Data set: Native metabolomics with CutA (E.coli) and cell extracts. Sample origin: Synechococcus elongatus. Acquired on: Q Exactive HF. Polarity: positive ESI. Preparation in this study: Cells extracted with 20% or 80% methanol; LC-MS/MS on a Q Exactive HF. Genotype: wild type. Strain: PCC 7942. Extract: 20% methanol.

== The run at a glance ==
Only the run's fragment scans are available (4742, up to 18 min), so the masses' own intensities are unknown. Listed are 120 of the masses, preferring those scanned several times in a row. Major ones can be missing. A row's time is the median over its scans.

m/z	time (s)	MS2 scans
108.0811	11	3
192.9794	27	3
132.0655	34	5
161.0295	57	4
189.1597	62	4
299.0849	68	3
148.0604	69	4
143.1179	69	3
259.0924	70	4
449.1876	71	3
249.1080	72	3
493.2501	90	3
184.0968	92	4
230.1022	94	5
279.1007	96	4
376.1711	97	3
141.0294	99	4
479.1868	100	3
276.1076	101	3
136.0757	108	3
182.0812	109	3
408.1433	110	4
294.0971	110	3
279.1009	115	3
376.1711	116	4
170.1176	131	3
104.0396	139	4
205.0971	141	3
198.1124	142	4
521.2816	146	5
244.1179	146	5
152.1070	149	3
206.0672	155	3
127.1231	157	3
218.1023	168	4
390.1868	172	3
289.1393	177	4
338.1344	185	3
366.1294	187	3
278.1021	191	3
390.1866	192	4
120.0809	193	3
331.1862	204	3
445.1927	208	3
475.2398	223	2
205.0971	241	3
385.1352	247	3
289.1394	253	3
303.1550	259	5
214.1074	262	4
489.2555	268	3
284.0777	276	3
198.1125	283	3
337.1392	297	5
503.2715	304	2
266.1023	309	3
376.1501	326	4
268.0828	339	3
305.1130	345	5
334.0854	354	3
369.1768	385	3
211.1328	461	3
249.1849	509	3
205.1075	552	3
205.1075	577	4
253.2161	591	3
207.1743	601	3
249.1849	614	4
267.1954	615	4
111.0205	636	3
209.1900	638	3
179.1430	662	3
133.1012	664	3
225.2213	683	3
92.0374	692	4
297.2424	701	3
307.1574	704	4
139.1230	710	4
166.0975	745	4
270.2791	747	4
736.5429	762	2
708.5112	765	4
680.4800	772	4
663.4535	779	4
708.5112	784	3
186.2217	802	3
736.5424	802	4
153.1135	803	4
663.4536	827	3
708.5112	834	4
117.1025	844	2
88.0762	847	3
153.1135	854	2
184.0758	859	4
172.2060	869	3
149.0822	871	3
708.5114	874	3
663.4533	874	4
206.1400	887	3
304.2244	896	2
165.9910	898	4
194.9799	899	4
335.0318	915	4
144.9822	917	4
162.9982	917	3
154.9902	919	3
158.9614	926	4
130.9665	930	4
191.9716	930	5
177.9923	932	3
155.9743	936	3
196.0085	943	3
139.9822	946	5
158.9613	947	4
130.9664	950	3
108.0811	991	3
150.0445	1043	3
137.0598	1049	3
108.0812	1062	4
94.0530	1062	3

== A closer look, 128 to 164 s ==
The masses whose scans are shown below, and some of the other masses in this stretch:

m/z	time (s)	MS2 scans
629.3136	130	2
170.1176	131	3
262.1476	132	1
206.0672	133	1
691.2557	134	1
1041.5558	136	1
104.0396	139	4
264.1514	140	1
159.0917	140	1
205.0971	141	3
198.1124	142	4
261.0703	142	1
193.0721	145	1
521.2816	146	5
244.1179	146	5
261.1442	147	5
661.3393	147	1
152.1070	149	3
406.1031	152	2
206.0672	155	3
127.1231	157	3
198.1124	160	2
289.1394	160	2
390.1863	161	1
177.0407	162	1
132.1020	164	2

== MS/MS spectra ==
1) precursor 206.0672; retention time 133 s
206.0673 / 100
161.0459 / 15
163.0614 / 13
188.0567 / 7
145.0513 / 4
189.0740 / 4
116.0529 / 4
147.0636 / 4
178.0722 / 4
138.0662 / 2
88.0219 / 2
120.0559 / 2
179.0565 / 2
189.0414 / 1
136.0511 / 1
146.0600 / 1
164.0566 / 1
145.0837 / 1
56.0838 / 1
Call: C8H8N5O2+; most likely C8H7N5O2 as [M+H]+. No structure assigned. Class: Pteridines and derivatives.
Candidates for C8H7N5O2 [M+H]+, with the chance of each: 6-acetyl-2-amino-3H-pteridin-4-one, CC(=O)c1cnc2nc(N)[nH]c(=O)c2n1 (15%); 7-acetyl-2-amino-3H-pteridin-4-one, CC(=O)c1cnc2c(=O)[nH]c(N)nc2n1 (11%); fpreQ1, NC1=NC(=O)C2=C(CNC=O)C=NC2=N1 (11%); something else (63%)
Peak assignments: 120.0559 C6H6N3+ (C2H2N2O2 lost); 136.0511 C6H6N3O+ (C2H2N2O lost); 138.0662 C6H8N3O+ (C2N2O lost); 145.0513 C7H5N4+ (CH3NO2 lost); 161.0459 C7H5N4O+ (CH3NO lost); 163.0614 C7H7N4O+ (HNCO lost); 164.0566 C6H6N5O+ (C2H2O lost); 178.0722 C7H8N5O+ (CO lost); 179.0565 C7H7N4O2+ (HCN lost); 188.0567 C8H6N5O+ (H2O lost); 189.0414 C8H5N4O2+ (NH3 lost); 206.0673 C8H8N5O2+ (precursor)

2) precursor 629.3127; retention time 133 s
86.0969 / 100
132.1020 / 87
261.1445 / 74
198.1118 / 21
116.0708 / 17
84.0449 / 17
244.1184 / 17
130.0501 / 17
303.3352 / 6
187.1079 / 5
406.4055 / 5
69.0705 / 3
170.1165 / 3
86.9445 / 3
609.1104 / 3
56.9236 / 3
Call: Low-mass fragments fit 132.1020 C6H14NO2+, 130.0501 C5H8NO3+, 116.0708 C5H10NO2+, 86.0969 C5H12N+, 84.0449 C4H6NO+. Commonly read as 86.0969 (leucine or isoleucine immonium), 84.0449 (glutamate or glutamine fragment), though other structures fit. No formula scored well. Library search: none.

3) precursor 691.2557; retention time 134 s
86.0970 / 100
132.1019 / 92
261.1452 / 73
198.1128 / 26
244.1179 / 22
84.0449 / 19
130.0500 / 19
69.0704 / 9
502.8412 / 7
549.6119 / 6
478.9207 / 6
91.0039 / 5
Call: Low-mass fragments fit 132.1019 C6H14NO2+, 130.0500 C5H8NO3+, 86.0970 C5H12N+, 84.0449 C4H6NO+, 69.0704 C5H9+. Commonly read as 86.0970 (leucine or isoleucine immonium), 84.0449 (glutamate or glutamine fragment), though other structures fit. Formula candidates: C29H43N2O17+ 0.41. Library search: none.

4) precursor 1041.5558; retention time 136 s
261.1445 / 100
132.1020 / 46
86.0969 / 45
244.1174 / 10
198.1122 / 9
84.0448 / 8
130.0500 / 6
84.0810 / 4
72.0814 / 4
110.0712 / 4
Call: Low-mass fragments fit 132.1020 C6H14NO2+, 130.0500 C5H8NO3+, 86.0969 C5H12N+, 84.0448 C4H6NO+. Commonly read as 86.0969 (leucine or isoleucine immonium), though other structures fit. No formula scored well. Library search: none.

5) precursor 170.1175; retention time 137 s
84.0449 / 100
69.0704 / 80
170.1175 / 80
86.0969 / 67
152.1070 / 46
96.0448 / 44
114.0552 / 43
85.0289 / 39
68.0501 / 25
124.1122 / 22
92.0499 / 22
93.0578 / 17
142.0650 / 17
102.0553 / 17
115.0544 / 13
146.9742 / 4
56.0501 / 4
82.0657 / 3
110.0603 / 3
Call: Ion formula C9H16NO2+; adduct and structure open.
Peak assignments: 68.0501 C4H6N+; 69.0704 C5H9+; 84.0449 C4H6NO+ (C5H10O lost); 85.0289 C4H5O2+ (C5H11N lost); 86.0969 C5H12N+ (C4H4O2 lost); 92.0499 C6H6N+; 93.0578 C6H7N+•; 96.0448 C5H6NO+ (C4H10O lost); 102.0553 C4H8NO2+ (C5H8 lost); 114.0552 C5H8NO2+ (C4H8 lost); 124.1122 C8H14N+ (CH2O2 lost); 152.1070 C9H14NO+ (H2O lost); 170.1175 C9H16NO2+ (precursor)

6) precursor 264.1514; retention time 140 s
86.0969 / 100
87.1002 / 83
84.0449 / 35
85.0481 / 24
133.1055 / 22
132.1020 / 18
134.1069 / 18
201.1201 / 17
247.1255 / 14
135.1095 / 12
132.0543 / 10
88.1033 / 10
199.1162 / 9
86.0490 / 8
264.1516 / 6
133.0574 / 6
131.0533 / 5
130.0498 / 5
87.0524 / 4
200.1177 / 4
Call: Losses from the precursor: NH3 to 247.1255, C5H7NO3 to 135.1095. Low-mass fragments fit 86.0969 C5H12N+. Commonly read as 86.0969 (leucine or isoleucine immonium), though other structures fit. No formula scored well. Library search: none.

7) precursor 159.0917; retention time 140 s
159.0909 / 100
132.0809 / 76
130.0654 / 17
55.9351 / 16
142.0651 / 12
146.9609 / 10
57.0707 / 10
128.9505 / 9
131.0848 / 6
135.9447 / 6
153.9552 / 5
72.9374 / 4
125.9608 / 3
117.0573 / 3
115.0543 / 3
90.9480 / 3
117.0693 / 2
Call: C10H11N2+; most likely C10H10N2 as [M+H]+. No structure assigned.
Peak assignments: 115.0543 C9H7+ (CH4N2 lost); 130.0654 C9H8N+ (CH3N lost); 132.0809 C9H10N+ (HCN lost); 142.0651 C10H8N+ (NH3 lost); 159.0909 C10H11N2+ (precursor)

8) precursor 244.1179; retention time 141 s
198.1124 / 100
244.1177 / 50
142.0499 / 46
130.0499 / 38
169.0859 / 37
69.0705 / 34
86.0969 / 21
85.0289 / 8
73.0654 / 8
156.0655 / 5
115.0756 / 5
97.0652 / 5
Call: Ion formula C11H18NO5+; adduct and structure open. Class: Carboxylic acids and derivatives.
Peak assignments: 69.0705 C5H9+; 73.0654 C4H9O+; 85.0289 C4H5O2+; 86.0969 C5H12N+; 97.0652 C6H9O+; 115.0756 C6H11O2+; 130.0499 C5H8NO3+; 142.0499 C6H8NO3+; 156.0655 C7H10NO3+ (C4H8O2 lost); 169.0859 C9H13O3+ (C2H5NO2 lost); 198.1124 C10H16NO3+ (CH2O2 lost); 244.1177 C11H18NO5+ (precursor)

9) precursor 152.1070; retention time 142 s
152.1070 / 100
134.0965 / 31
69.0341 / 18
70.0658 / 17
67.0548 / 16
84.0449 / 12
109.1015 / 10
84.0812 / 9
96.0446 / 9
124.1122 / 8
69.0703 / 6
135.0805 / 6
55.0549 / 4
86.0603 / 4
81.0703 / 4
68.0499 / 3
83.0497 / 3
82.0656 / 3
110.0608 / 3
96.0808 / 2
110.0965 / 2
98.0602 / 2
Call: Ion formula C9H14NO+; adduct and structure open.
Peak assignments: 55.0549 C4H7+ (C5H7NO lost); 67.0548 C5H7+ (C4H7NO lost); 68.0499 C4H6N+ (C5H8O lost); 69.0341 C4H5O+ (C5H9N lost); 69.0703 C5H9+ (C4H5NO lost); 70.0658 C4H8N+ (C5H6O lost); 81.0703 C6H9+ (C3H5NO lost); 82.0656 C5H8N+ (C4H6O lost); 83.0497 C5H7O+ (C4H7N lost); 84.0449 C4H6NO+ (C5H8 lost); 84.0812 C5H10N+ (C4H4O lost); 86.0603 C4H8NO+ (C5H6 lost); 96.0446 C5H6NO+ (C4H8 lost); 96.0808 C6H10N+ (C3H4O lost); 98.0602 C5H8NO+ (C4H6 lost); 109.1015 C8H13+ (HNCO lost); 110.0608 C6H8NO+ (C3H6 lost); 110.0965 C7H12N+ (C2H2O lost); 124.1122 C8H14N+ (CO lost); 134.0965 C9H12N+ (H2O lost); 135.0805 C9H11O+ (NH3 lost); 152.1070 C9H14NO+ (precursor)

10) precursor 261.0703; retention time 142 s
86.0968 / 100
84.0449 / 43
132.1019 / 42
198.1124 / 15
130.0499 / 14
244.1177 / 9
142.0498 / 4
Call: Low-mass fragments fit 130.0499 C5H8NO3+, 84.0449 C4H6NO+. Commonly read as 84.0449 (glutamate or glutamine fragment), though other structures fit. No formula scored well. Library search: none.

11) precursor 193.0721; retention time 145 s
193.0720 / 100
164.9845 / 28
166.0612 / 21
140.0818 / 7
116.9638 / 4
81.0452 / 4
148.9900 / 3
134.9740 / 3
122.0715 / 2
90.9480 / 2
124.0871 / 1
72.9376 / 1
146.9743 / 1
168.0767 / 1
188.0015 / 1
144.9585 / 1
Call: Tentative composition C8H9N4O2+. This spectrum alone may not be enough to confirm it.

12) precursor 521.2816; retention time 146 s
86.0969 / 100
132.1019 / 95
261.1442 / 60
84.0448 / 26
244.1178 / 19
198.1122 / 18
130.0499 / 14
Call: Ion formula C22H41N4O10+; adduct and structure open. Class: Carboxylic acids and derivatives.
Peak assignments: 84.0448 C4H6NO+; 86.0969 C5H12N+; 130.0499 C5H8NO3+; 132.1019 C6H14NO2+; 198.1122 C10H16NO3+; 244.1178 C11H18NO5+; 261.1442 C11H21N2O5+

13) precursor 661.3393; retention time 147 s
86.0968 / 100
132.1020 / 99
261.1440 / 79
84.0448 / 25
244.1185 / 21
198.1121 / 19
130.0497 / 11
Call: Low-mass fragments fit 132.1020 C6H14NO2+, 130.0497 C5H8NO3+, 86.0968 C5H12N+, 84.0448 C4H6NO+. Commonly read as 86.0968 (leucine or isoleucine immonium), 84.0448 (glutamate or glutamine fragment), though other structures fit. No formula scored well. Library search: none.

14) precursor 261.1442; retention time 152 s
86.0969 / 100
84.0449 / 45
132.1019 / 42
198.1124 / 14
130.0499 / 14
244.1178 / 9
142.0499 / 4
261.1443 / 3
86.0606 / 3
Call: Ion formula C11H21N2O5+; adduct and structure open.
Peak assignments: 84.0449 C4H6NO+; 86.0969 C5H12N+; 130.0499 C5H8NO3+; 132.1019 C6H14NO2+; 142.0499 C6H8NO3+; 198.1124 C10H16NO3+ (CH5NO2 lost); 244.1178 C11H18NO5+ (NH3 lost); 261.1443 C11H21N2O5+ (precursor)

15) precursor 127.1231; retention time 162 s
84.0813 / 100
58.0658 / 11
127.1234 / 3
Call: Ion formula C7H15N2+; adduct and structure open.
Peak assignments: 58.0658 C3H8N+ (C4H7N lost); 84.0813 C5H10N+ (C2H5N lost); 127.1234 C7H15N2+ (precursor)

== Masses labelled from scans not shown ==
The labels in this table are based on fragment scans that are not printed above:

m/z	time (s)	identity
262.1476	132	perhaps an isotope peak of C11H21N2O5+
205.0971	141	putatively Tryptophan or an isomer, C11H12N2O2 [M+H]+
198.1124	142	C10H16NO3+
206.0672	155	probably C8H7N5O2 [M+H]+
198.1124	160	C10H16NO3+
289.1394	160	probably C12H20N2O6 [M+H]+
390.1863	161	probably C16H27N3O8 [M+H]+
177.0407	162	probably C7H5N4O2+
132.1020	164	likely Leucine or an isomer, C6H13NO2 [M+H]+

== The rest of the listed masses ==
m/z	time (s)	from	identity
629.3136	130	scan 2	not assigned
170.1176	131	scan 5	C9H16NO2+
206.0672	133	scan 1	probably C8H7N5O2 [M+H]+
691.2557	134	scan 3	not assigned
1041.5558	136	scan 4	not assigned
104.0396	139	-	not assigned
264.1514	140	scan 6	not assigned
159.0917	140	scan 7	probably C10H10N2 [M+H]+
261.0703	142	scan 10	not assigned
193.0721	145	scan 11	tentatively C8H9N4O2+
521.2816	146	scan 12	C22H41N4O10+
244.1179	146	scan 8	C11H18NO5+
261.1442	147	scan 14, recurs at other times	C11H21N2O5+ (perhaps background, or a peak's tail)
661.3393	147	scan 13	not assigned
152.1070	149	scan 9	C9H14NO+
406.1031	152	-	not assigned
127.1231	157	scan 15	C7H15N2+